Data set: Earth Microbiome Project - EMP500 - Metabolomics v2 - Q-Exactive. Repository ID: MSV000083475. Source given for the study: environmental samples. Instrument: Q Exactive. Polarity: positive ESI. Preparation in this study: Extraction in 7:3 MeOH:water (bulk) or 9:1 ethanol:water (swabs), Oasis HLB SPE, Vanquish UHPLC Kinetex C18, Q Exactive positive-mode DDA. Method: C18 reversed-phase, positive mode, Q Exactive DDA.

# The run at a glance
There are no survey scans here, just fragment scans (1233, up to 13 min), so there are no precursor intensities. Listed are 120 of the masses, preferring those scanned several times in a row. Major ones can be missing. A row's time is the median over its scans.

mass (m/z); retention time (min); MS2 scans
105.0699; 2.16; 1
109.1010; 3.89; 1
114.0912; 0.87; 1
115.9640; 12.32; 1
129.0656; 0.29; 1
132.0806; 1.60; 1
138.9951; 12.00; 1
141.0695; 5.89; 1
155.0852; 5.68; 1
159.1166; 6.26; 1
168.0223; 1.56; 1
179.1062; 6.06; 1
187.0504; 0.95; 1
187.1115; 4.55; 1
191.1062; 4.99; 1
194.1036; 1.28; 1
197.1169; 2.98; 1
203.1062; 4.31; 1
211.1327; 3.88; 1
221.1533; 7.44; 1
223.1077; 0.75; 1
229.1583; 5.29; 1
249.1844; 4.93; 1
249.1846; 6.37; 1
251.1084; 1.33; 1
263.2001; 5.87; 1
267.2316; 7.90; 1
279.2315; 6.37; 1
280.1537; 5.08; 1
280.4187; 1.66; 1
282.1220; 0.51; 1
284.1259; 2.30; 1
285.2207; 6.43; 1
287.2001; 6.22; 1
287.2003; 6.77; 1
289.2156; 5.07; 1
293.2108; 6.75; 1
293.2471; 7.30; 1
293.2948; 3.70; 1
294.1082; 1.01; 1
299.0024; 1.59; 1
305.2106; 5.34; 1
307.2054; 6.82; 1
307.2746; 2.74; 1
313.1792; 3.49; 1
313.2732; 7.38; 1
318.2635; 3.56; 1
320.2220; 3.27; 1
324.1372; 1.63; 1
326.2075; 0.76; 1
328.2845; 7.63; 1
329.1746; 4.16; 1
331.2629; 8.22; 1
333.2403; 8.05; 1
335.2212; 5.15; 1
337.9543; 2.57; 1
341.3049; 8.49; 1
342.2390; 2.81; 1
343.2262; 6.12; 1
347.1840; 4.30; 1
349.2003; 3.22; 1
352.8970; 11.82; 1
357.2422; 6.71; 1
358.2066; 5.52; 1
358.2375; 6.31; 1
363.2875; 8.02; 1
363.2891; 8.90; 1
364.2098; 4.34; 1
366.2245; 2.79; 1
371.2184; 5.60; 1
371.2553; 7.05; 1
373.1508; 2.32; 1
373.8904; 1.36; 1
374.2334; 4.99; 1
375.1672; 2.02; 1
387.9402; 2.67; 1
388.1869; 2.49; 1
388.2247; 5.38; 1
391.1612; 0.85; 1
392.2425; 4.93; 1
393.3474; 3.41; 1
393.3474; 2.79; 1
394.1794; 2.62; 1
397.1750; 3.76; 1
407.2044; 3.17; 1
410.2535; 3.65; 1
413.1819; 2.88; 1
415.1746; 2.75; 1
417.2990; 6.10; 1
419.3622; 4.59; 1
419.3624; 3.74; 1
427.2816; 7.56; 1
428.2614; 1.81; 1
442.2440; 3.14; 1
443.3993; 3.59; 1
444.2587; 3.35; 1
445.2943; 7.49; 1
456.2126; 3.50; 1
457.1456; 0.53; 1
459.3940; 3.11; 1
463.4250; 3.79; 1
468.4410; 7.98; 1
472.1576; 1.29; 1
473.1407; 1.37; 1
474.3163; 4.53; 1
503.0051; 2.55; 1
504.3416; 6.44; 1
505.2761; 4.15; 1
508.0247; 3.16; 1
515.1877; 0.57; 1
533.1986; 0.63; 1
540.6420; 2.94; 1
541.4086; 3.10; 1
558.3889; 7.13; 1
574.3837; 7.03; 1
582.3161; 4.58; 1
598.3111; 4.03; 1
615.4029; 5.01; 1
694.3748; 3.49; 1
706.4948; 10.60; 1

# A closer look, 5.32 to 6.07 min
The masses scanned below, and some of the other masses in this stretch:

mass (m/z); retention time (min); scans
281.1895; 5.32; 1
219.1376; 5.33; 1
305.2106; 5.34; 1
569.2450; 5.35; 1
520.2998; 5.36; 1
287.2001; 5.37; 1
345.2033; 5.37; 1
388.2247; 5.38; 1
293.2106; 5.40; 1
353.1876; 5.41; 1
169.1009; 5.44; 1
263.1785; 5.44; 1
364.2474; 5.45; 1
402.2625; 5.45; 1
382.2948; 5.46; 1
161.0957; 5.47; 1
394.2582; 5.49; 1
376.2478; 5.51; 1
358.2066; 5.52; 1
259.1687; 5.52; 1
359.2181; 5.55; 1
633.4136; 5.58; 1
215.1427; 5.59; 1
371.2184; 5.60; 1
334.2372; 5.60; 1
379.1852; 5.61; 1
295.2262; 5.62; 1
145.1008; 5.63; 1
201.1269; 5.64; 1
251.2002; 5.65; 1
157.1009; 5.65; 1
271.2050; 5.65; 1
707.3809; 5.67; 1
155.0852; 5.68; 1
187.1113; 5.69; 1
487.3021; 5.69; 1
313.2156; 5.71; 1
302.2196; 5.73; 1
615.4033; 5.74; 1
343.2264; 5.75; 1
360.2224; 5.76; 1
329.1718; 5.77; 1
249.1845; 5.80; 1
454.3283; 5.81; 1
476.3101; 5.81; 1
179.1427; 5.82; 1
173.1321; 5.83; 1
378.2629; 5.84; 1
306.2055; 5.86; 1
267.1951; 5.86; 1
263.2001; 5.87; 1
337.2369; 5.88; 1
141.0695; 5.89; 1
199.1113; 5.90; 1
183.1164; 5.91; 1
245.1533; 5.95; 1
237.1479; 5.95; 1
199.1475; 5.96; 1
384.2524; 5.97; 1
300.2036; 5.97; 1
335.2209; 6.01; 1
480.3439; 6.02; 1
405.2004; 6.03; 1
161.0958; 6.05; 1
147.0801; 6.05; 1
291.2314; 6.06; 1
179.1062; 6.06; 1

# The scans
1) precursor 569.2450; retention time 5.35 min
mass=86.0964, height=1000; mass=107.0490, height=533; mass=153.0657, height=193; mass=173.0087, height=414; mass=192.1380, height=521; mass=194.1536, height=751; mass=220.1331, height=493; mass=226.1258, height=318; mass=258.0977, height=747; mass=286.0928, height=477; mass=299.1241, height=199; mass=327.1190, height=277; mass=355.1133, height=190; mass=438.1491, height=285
C26H41N4O6S2+; most likely C26H40N4O6S2 as [M+H]+. No structure assigned. (p = 0.79).
Assigned peaks: 86.0964: C5H12N+ | 107.0490: C7H7O+ | 153.0657: C7H9N2O2+ | 192.1380: C12H18NO+ | 194.1536: C12H20NO+ | 220.1331: C13H18NO2+ | 226.1258: C12H20NOS+ | 286.0928: C13H20NO2S2+ | 355.1133: C16H23N2O3S2+

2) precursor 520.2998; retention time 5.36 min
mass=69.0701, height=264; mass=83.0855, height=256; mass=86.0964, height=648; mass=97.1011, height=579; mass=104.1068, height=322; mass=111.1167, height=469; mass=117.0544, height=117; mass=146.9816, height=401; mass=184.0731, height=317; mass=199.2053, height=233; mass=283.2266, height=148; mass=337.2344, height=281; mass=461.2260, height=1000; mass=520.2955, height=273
C23H48NNaO8P+; most likely C23H48NO8P as [M+Na]+. No structure assigned. (p = 0.80).
Assigned peaks: 69.0701: C5H9+ | 83.0855: C6H11+ | 86.0964: C5H12N+ | 97.1011: C7H13+ | 104.1068: C5H14NO+ | 111.1167: C8H15+ | 117.0544: C5H9O3+ | 146.9816: C2H5NaO4P+ | 199.2053: C13H27O+ | 283.2266: C17H31O3+ | 337.2344: C18H34NaO4+ (C5H14NO4P lost) | 461.2260: C20H39NaO8P+ (C3H9N lost) | 520.2955: C23H48NNaO8P+ (precursor)

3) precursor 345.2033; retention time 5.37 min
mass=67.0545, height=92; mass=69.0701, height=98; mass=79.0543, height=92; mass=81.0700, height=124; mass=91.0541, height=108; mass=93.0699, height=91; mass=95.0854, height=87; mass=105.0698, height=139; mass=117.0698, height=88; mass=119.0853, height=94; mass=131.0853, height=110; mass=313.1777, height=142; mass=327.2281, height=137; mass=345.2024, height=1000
Best ion formula, uncertain: C19H30NaO4+. Another ion of the same compound would help confirm this. (p = 0.83).
Assigned peaks: 67.0545: C5H7+ | 69.0701: C5H9+ | 79.0543: C6H7+ | 81.0700: C6H9+ | 91.0541: C7H7+ | 93.0699: C7H9+ | 95.0854: C7H11+ | 105.0698: C8H9+ | 117.0698: C9H9+ | 119.0853: C9H11+ | 313.1777: C18H26NaO3+ (CH4O lost) | 345.2024: C19H30NaO4+ (precursor)

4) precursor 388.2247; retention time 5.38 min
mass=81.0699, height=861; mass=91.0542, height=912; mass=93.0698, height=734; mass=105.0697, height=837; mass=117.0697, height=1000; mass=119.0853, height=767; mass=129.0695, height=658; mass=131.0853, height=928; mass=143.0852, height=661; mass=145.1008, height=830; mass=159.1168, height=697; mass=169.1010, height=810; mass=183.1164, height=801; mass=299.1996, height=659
Low-mass fragments fit 169.1010 C13H13+, 159.1168 C12H15+, 145.1008 C11H13+, 143.0852 C11H11+, 129.0695 C10H9+, 119.0853 C9H11+, 117.0697 C9H9+, 105.0697 C8H9+, 93.0698 C7H9+, 91.0542 C7H7+, 81.0699 C6H9+. Commonly read as 91.0542 (benzyl or tropylium), though other structures fit. Candidate ion formulas, none certain: C19H35NO5P+, score 0.09.

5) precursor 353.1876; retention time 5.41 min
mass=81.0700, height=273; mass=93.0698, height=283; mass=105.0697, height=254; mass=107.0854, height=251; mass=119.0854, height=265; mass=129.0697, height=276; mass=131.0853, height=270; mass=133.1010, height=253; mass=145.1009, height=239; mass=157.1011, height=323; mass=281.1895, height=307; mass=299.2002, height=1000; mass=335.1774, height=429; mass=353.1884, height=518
Best ion formula, uncertain: C21H30KO2+. Another ion of the same compound would help confirm this. (p = 0.84).
Assigned peaks: 81.0700: C6H9+ | 93.0698: C7H9+ | 105.0697: C8H9+ | 107.0854: C8H11+ | 119.0854: C9H11+ | 129.0697: C10H9+ | 133.1010: C10H13+ | 145.1009: C11H13+ | 157.1011: C12H13+ (C9H17KO2 lost) | 281.1895: C20H25O+ | 299.2002: C20H27O2+ (CH3K lost) | 335.1774: C21H28KO+ (H2O lost) | 353.1884: C21H30KO2+ (precursor)

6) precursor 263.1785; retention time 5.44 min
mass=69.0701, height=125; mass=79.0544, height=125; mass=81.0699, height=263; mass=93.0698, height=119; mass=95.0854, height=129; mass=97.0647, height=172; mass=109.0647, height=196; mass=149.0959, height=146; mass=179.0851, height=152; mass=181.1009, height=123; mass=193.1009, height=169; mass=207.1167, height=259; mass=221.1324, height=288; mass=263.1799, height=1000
Best ion formula, uncertain: C20H23+. (p = 0.80).
Assigned peaks: 69.0701: C5H9+ (C15H14 lost) | 79.0544: C6H7+ (C14H16 lost) | 81.0699: C6H9+ (C14H14 lost) | 93.0698: C7H9+ (C13H14 lost) | 95.0854: C7H11+ (C13H12 lost) | 179.0851: C14H11+ (C6H12 lost) | 181.1009: C14H13+ (C6H10 lost) | 193.1009: C15H13+ (C5H10 lost) | 207.1167: C16H15+ (C4H8 lost) | 221.1324: C17H17+ (C3H6 lost) | 263.1799: C20H23+ (precursor)

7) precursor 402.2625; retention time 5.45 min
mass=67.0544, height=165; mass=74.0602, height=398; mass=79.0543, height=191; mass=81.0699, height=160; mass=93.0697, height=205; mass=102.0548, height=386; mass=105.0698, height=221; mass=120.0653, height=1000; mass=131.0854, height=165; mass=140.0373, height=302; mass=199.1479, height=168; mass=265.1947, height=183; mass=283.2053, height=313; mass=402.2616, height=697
Best ion formula, uncertain: C24H36NO4+. (p = 0.84).
Assigned peaks: 67.0544: C5H7+ | 74.0602: C3H8NO+ | 79.0543: C6H7+ | 81.0699: C6H9+ | 93.0697: C7H9+ | 102.0548: C4H8NO2+ | 105.0698: C8H9+ | 120.0653: C4H10NO3+ | 199.1479: C15H19+ | 265.1947: C20H25+ (C4H11NO4 lost) | 283.2053: C20H27O+ (C4H9NO3 lost) | 402.2616: C24H36NO4+ (precursor)

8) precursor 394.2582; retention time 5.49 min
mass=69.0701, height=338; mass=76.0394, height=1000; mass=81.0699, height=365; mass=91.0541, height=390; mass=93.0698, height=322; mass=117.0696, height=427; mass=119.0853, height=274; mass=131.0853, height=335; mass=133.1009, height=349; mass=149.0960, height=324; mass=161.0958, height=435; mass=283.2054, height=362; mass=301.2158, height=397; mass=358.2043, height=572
A weak lead: FA 20:4;O2 amide of glycine, C22H35NO5, [M+H]+. (p = 0.53).
Assigned peaks: 69.0701: C5H9+ | 76.0394: C2H6NO2+ | 81.0699: C6H9+ | 91.0541: C7H7+ | 93.0698: C7H9+ | 117.0696: C9H9+ | 119.0853: C9H11+ | 133.1009: C10H13+ | 149.0960: C10H13O+ | 161.0958: C11H13O+ | 283.2054: C20H27O+ | 301.2158: C20H29O2+ (C2H7NO3 lost)

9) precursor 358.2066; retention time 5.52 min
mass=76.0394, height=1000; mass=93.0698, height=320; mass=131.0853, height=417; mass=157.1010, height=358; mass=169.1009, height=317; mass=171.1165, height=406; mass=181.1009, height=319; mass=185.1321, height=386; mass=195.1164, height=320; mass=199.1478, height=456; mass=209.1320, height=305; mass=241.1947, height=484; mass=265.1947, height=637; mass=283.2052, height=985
Low-mass fragments fit 157.1010 C12H13+, 93.0698 C7H9+, 76.0394 C2H6NO2+.

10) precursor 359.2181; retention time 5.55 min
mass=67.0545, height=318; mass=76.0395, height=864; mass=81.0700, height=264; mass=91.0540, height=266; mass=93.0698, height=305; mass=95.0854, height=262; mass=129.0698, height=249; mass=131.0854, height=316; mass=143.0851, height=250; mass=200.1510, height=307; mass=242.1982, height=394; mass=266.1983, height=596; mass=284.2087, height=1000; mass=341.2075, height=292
Neutral losses: H2O to 341.2075. Candidate ion formulas, none certain: C17H31N2O6+, score 0.64. The first would be C17H30N2O6 as [M+H]+. Assuming C17H31N2O6+: assigned product ions: 341.2075 C17H29N2O5+, 143.0851 C11H11+, 129.0698 C10H9+, 95.0854 C7H11+, 93.0698 C7H9+, 91.0540 C7H7+, 81.0700 C6H9+, 76.0395 C2H6NO2+, 67.0545 C5H7+.

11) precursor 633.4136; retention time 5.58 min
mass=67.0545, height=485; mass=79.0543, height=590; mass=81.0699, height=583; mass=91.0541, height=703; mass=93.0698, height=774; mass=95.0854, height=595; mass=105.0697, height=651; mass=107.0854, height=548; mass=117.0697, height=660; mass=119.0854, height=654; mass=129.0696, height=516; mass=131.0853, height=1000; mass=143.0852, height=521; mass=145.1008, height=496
Candidate ion formulas, none certain: C40H57O6+, score 0.71. The first would be C40H56O6 as [M+H]+. Assuming C40H57O6+: assigned product ions: 145.1008 C11H13+, 143.0852 C11H11+, 129.0696 C10H9+, 119.0854 C9H11+, 117.0697 C9H9+, 107.0854 C8H11+, 105.0697 C8H9+, 95.0854 C7H11+, 93.0698 C7H9+, 91.0541 C7H7+, 81.0699 C6H9+, 79.0543 C6H7+, 67.0545 C5H7+.

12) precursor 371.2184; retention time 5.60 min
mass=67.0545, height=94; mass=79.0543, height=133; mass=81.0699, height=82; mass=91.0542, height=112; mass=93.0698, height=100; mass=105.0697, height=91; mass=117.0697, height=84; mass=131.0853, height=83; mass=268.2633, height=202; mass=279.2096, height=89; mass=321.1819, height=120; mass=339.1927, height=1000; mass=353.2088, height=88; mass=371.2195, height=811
C21H32NaO4+; most likely C21H32O4 as [M+Na]+. No structure assigned. (p = 0.82).
Ranked candidates for C21H32O4 [M+Na]+: 0.11 Ataprost, O=C(O)CCCC=C1CC2CC(O)C(C=CC(O)C3CCCC3)C2C1 | 0.89 not listed
Assigned peaks: 67.0545: C5H7+ | 79.0543: C6H7+ | 81.0699: C6H9+ | 91.0542: C7H7+ | 93.0698: C7H9+ | 105.0697: C8H9+ | 117.0697: C9H9+ | 279.2096: C21H27+ | 339.1927: C20H28NaO3+ (CH4O lost) | 353.2088: C21H30NaO3+ (H2O lost) | 371.2195: C21H32NaO4+ (precursor)

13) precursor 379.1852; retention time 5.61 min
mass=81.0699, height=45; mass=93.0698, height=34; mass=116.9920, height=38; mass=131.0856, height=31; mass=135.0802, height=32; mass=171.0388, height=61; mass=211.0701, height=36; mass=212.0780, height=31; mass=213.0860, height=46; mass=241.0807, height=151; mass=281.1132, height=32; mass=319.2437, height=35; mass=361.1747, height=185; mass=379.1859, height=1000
Best ion formula, uncertain: C19H27N2O6+. A better scan would help confirm this. (p = 0.63).
Assigned peaks: 81.0699: C6H9+ | 93.0698: C7H9+ | 116.9920: C2HN2O4+ | 135.0802: C9H11O+ | 171.0388: C6H7N2O4+ | 211.0701: C9H11N2O4+ (C10H16O2 lost) | 212.0780: C9H12N2O4+• | 213.0860: C9H13N2O4+ (C10H14O2 lost) | 241.0807: C10H13N2O5+ (C9H14O lost) | 281.1132: C13H17N2O5+ (C6H10O lost) | 361.1747: C19H25N2O5+ (H2O lost) | 379.1859: C19H27N2O6+ (precursor)

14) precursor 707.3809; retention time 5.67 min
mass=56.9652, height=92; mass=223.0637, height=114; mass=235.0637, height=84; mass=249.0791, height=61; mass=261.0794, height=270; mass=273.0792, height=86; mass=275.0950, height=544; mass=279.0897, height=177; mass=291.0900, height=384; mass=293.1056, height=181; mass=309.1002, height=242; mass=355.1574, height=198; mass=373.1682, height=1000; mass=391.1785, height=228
Candidate ion formulas, none certain: C38H59O10S+, score 0.16.

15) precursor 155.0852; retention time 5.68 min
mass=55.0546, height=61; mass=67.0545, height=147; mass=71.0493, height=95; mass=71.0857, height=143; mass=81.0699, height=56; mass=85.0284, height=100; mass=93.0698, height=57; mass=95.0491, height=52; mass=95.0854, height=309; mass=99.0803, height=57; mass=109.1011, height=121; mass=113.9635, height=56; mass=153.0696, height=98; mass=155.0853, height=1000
Best ion formula, uncertain: C12H11+.

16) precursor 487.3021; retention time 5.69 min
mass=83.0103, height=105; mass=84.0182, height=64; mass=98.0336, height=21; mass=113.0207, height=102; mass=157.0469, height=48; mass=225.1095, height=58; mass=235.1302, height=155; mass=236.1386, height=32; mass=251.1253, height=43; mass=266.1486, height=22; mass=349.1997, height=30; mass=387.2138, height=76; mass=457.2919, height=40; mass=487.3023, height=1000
Best ion formula, uncertain: C27H44NaO6+. (p = 0.70).
Assigned peaks: 83.0103: C2H4NaO2+ | 113.0207: C3H6NaO3+ | 157.0469: C5H10NaO4+ | 225.1095: C10H18NaO4+ | 235.1302: C12H20NaO3+ | 251.1253: C12H20NaO4+ | 349.1997: C20H29O5+ (C7H15NaO lost) | 387.2138: C21H32NaO5+ (C6H12O lost) | 457.2919: C26H42NaO5+ (CH2O lost) | 487.3023: C27H44NaO6+ (precursor)

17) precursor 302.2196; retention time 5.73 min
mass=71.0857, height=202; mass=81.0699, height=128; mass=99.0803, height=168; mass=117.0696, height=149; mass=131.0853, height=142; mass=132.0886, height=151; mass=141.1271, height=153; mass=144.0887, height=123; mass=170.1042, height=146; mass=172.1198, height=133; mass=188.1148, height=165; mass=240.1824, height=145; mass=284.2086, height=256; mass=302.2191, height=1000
Best ion formula, uncertain: C20H29O2+. The selected precursor is its M+1 isotope peak.

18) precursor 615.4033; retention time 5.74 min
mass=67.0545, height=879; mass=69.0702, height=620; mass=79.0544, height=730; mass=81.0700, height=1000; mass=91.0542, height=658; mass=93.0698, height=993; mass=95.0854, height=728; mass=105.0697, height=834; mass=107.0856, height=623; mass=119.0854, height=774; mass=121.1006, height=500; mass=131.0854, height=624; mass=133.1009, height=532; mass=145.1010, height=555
Candidate ion formulas, none certain: C40H55O5+, score 0.79. The first would be C40H54O5 as [M+H]+. Assuming C40H55O5+: fragment formulas: 145.1010 C11H13+, 133.1009 C10H13+, 121.1006 C9H13+, 119.0854 C9H11+, 107.0856 C8H11+, 105.0697 C8H9+, 95.0854 C7H11+, 93.0698 C7H9+, 91.0542 C7H7+, 81.0700 C6H9+, 79.0544 C6H7+, 69.0702 C5H9+, 67.0545 C5H7+.

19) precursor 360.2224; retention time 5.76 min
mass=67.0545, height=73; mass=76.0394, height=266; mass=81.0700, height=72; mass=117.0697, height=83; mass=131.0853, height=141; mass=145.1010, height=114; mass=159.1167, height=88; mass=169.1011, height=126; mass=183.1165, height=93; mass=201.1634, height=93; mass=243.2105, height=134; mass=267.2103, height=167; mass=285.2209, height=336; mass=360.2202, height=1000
Low-mass fragments fit 159.1167 C12H15+, 145.1010 C11H13+, 117.0697 C9H9+, 81.0700 C6H9+, 76.0394 C2H6NO2+, 67.0545 C5H7+.

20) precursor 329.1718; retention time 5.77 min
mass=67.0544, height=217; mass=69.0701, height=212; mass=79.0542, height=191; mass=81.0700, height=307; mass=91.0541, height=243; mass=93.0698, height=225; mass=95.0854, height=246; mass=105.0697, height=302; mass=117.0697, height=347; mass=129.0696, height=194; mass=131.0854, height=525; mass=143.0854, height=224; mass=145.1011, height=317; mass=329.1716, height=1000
Best ion formula, uncertain: C18H26NaO4+. (p = 0.50).
Assigned peaks: 67.0544: C5H7+ | 69.0701: C5H9+ | 79.0542: C6H7+ | 81.0700: C6H9+ | 91.0541: C7H7+ | 93.0698: C7H9+ | 95.0854: C7H11+ | 105.0697: C8H9+ | 117.0697: C9H9+ | 129.0696: C10H9+ | 143.0854: C11H11+ (C7H15NaO4 lost) | 145.1011: C11H13+ (C7H13NaO4 lost) | 329.1716: C18H26NaO4+ (precursor)

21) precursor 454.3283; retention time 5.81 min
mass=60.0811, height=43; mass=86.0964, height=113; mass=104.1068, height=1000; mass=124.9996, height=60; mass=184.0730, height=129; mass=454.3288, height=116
Likely the lipid LPC O-14:0 (C22H48NO6P, [M+H]+). (p = 0.81).
Assigned peaks: 60.0811: C3H10N+ | 86.0964: C5H12N+ | 104.1068: C5H14NO+ | 124.9996: C2H6O4P+ | 184.0730: C5H15NO4P+ | 454.3288: C22H49NO6P+ (precursor)

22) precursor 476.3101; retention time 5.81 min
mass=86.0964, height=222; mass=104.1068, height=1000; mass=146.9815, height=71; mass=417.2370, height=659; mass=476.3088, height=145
Comes out with scan 21, and together they fit one molecule, C22H48NO6P, as [M+H]+ there and [M+Na]+ here. Likely the lipid LPC O-14:0 (C22H48NO6P, [M+Na]+). (p = 0.83).
Assigned peaks: 86.0964: C5H12N+ | 104.1068: C5H14NO+ | 146.9815: C2H5NaO4P+ | 417.2370: C19H39NaO6P+ (C3H9N lost) | 476.3088: C22H48NNaO6P+ (precursor)

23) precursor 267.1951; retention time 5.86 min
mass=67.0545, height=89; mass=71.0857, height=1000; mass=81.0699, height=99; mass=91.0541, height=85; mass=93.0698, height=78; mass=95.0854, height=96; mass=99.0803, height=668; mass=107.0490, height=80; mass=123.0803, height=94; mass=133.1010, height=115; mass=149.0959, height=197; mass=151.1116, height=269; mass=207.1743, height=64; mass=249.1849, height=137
A weak lead: FA 16:3;O, C16H26O3, [M+H]+. (p = 0.58).
Assigned peaks: 67.0545: C5H7+ | 71.0857: C5H11+ (C11H16O3 lost) | 81.0699: C6H9+ (C10H18O3 lost) | 91.0541: C7H7+ (C9H20O3 lost) | 93.0698: C7H9+ (C9H18O3 lost) | 95.0854: C7H11+ (C9H16O3 lost) | 99.0803: C6H11O+ (C10H16O2 lost) | 107.0490: C7H7O+ (C9H20O2 lost) | 123.0803: C8H11O+ (C8H16O2 lost) | 133.1010: C10H13+ (C6H14O3 lost) | 149.0959: C10H13O+ (C6H14O2 lost) | 151.1116: C10H15O+ (C6H12O2 lost) | 207.1743: C14H23O+ (C2H4O2 lost) | 249.1849: C16H25O2+ (H2O lost)

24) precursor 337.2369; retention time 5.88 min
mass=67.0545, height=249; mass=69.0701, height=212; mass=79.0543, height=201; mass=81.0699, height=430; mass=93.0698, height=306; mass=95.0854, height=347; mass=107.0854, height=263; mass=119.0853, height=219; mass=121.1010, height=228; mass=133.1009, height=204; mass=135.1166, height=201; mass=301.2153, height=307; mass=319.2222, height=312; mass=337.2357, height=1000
C20H33O4+; most likely C20H32O4 as [M+H]+. No structure assigned. (p = 0.74).
Ranked candidates for C20H32O4 [M+H]+: 0.11 PGB1, CCCCCC(O)C=CC1=C(CCCCCCC(=O)O)C(=O)CC1 | 0.89 not listed
Assigned peaks: 67.0545: C5H7+ | 69.0701: C5H9+ | 79.0543: C6H7+ | 81.0699: C6H9+ | 93.0698: C7H9+ | 95.0854: C7H11+ | 107.0854: C8H11+ | 119.0853: C9H11+ | 121.1010: C9H13+ | 133.1009: C10H13+ | 135.1166: C10H15+ | 301.2153: C20H29O2+ (2 H2O lost) | 337.2357: C20H33O4+ (precursor)

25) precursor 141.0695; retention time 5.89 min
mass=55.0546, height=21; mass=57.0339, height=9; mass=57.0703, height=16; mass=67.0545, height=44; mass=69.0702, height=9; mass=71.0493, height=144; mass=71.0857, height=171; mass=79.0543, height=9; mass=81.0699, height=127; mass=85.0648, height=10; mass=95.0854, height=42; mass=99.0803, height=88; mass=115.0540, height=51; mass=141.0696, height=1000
Best ion formula, uncertain: C11H9+.

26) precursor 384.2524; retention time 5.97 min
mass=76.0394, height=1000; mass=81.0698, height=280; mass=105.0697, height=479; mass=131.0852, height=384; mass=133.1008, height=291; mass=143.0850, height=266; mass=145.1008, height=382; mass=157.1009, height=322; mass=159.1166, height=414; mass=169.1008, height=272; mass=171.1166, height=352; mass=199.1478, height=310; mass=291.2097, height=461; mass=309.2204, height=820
A weak lead: FA 22:6;O amide of glycine, C24H35NO4, [M+H-H2O]+. (p = 0.83).
Assigned peaks: 76.0394: C2H6NO2+ | 81.0698: C6H9+ | 105.0697: C8H9+ | 133.1008: C10H13+ | 143.0850: C11H11+ | 145.1008: C11H13+ | 157.1009: C12H13+ | 159.1166: C12H15+ | 169.1008: C13H13+ | 171.1166: C13H15+ | 199.1478: C15H19+ (C9H15NO3 lost) | 291.2097: C22H27+ (C2H7NO3 lost) | 309.2204: C22H29O+ (C2H5NO2 lost)

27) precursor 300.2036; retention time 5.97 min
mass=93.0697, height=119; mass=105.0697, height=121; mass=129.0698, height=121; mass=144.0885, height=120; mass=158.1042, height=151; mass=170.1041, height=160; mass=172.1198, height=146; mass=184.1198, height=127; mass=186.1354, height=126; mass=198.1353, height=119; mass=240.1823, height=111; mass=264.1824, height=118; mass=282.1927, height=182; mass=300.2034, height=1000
Composition C20H27O2+; not identified further. The selected precursor is its M+1 isotope peak.

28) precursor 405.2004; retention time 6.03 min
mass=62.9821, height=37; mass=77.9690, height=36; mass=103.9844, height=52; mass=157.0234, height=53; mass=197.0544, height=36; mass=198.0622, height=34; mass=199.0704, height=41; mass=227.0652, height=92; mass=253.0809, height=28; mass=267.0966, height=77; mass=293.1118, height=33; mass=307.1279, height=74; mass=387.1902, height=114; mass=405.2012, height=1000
Neutral losses: H2O to 387.1902.

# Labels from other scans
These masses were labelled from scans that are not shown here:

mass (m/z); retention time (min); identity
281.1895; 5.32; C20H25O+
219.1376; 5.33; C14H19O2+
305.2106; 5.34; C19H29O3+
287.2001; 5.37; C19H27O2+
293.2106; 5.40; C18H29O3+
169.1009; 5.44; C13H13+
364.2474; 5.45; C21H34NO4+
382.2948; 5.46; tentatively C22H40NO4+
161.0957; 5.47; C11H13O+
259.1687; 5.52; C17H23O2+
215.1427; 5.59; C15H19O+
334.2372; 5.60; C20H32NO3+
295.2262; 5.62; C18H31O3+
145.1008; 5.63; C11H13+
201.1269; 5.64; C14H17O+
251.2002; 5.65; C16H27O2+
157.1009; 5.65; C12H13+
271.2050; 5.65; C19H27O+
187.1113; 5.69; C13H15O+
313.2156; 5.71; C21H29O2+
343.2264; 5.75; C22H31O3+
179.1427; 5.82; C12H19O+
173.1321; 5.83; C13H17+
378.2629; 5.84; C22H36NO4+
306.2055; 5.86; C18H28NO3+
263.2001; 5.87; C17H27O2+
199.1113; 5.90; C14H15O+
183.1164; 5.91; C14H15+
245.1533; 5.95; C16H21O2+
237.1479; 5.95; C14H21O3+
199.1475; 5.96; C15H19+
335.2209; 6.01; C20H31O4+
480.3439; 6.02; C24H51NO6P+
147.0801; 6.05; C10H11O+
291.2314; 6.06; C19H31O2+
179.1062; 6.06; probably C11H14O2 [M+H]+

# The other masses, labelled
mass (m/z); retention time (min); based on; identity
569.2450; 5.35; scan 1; probably C26H40N4O6S2 [M+H]+
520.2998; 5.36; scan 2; probably C23H48NO8P [M+Na]+
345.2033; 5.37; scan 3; tentatively C19H30NaO4+
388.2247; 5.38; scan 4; unassigned
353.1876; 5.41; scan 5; tentatively C21H30KO2+
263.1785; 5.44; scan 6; tentatively C20H23+
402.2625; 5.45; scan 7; tentatively C24H36NO4+
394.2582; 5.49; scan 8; tentatively FA 20:4;O2 amide of glycine, C22H35NO5 [M+H]+
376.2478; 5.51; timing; probably [M+H-H2O]+ of the molecule that gives 394.2582 (tentatively FA 20:4;O2 amide of glycine)
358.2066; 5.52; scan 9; unassigned
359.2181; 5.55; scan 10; unassigned
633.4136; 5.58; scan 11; unassigned
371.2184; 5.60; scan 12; probably C21H32O4 [M+Na]+
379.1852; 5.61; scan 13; tentatively C19H27N2O6+
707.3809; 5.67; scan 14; unassigned
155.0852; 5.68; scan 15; tentatively C12H11+
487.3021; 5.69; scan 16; tentatively C27H44NaO6+
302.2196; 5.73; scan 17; perhaps an isotope peak of C20H29O2+
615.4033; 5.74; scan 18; unassigned
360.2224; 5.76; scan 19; unassigned
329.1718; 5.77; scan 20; tentatively C18H26NaO4+
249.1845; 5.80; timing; probably [M+H-H2O]+ of the molecule that gives 267.1951 (tentatively FA 16:3;O)
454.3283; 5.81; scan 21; likely LPC O-14:0, C22H48NO6P [M+H]+
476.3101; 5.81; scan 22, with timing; probably [M+Na]+ of the molecule that gives 454.3283 (likely LPC O-14:0)
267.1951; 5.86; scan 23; tentatively FA 16:3;O, C16H26O3 [M+H]+
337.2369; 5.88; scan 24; probably C20H32O4 [M+H]+
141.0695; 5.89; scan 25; tentatively C11H9+
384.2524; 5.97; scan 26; tentatively FA 22:6;O amide of glycine, C24H35NO4 [M+H-H2O]+
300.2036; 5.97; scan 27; perhaps an isotope peak of C20H27O2+
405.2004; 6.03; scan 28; unassigned
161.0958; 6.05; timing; probably [M+H-H2O]+ of the molecule that gives 179.1062 (C11H14O2)

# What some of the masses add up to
- At 5.49 min, 2 masses probably come from one molecule, tentatively FA 20:4;O2 amide of glycine (C22H35NO5): 394.2582 [M+H]+ and 376.2478 [M+H-H2O]+.
- At 5.81 min, 2 masses probably come from one molecule, likely LPC O-14:0 (C22H48NO6P): 454.3283 [M+H]+ and 476.3101 [M+Na]+.
- At 5.86 min, 2 masses probably come from one molecule, tentatively FA 16:3;O (C16H26O3): 267.1951 [M+H]+ and 249.1845 [M+H-H2O]+.
- At 6.06 min, 2 masses probably come from one molecule, C11H14O2: 179.1062 [M+H]+ and 161.0958 [M+H-H2O]+.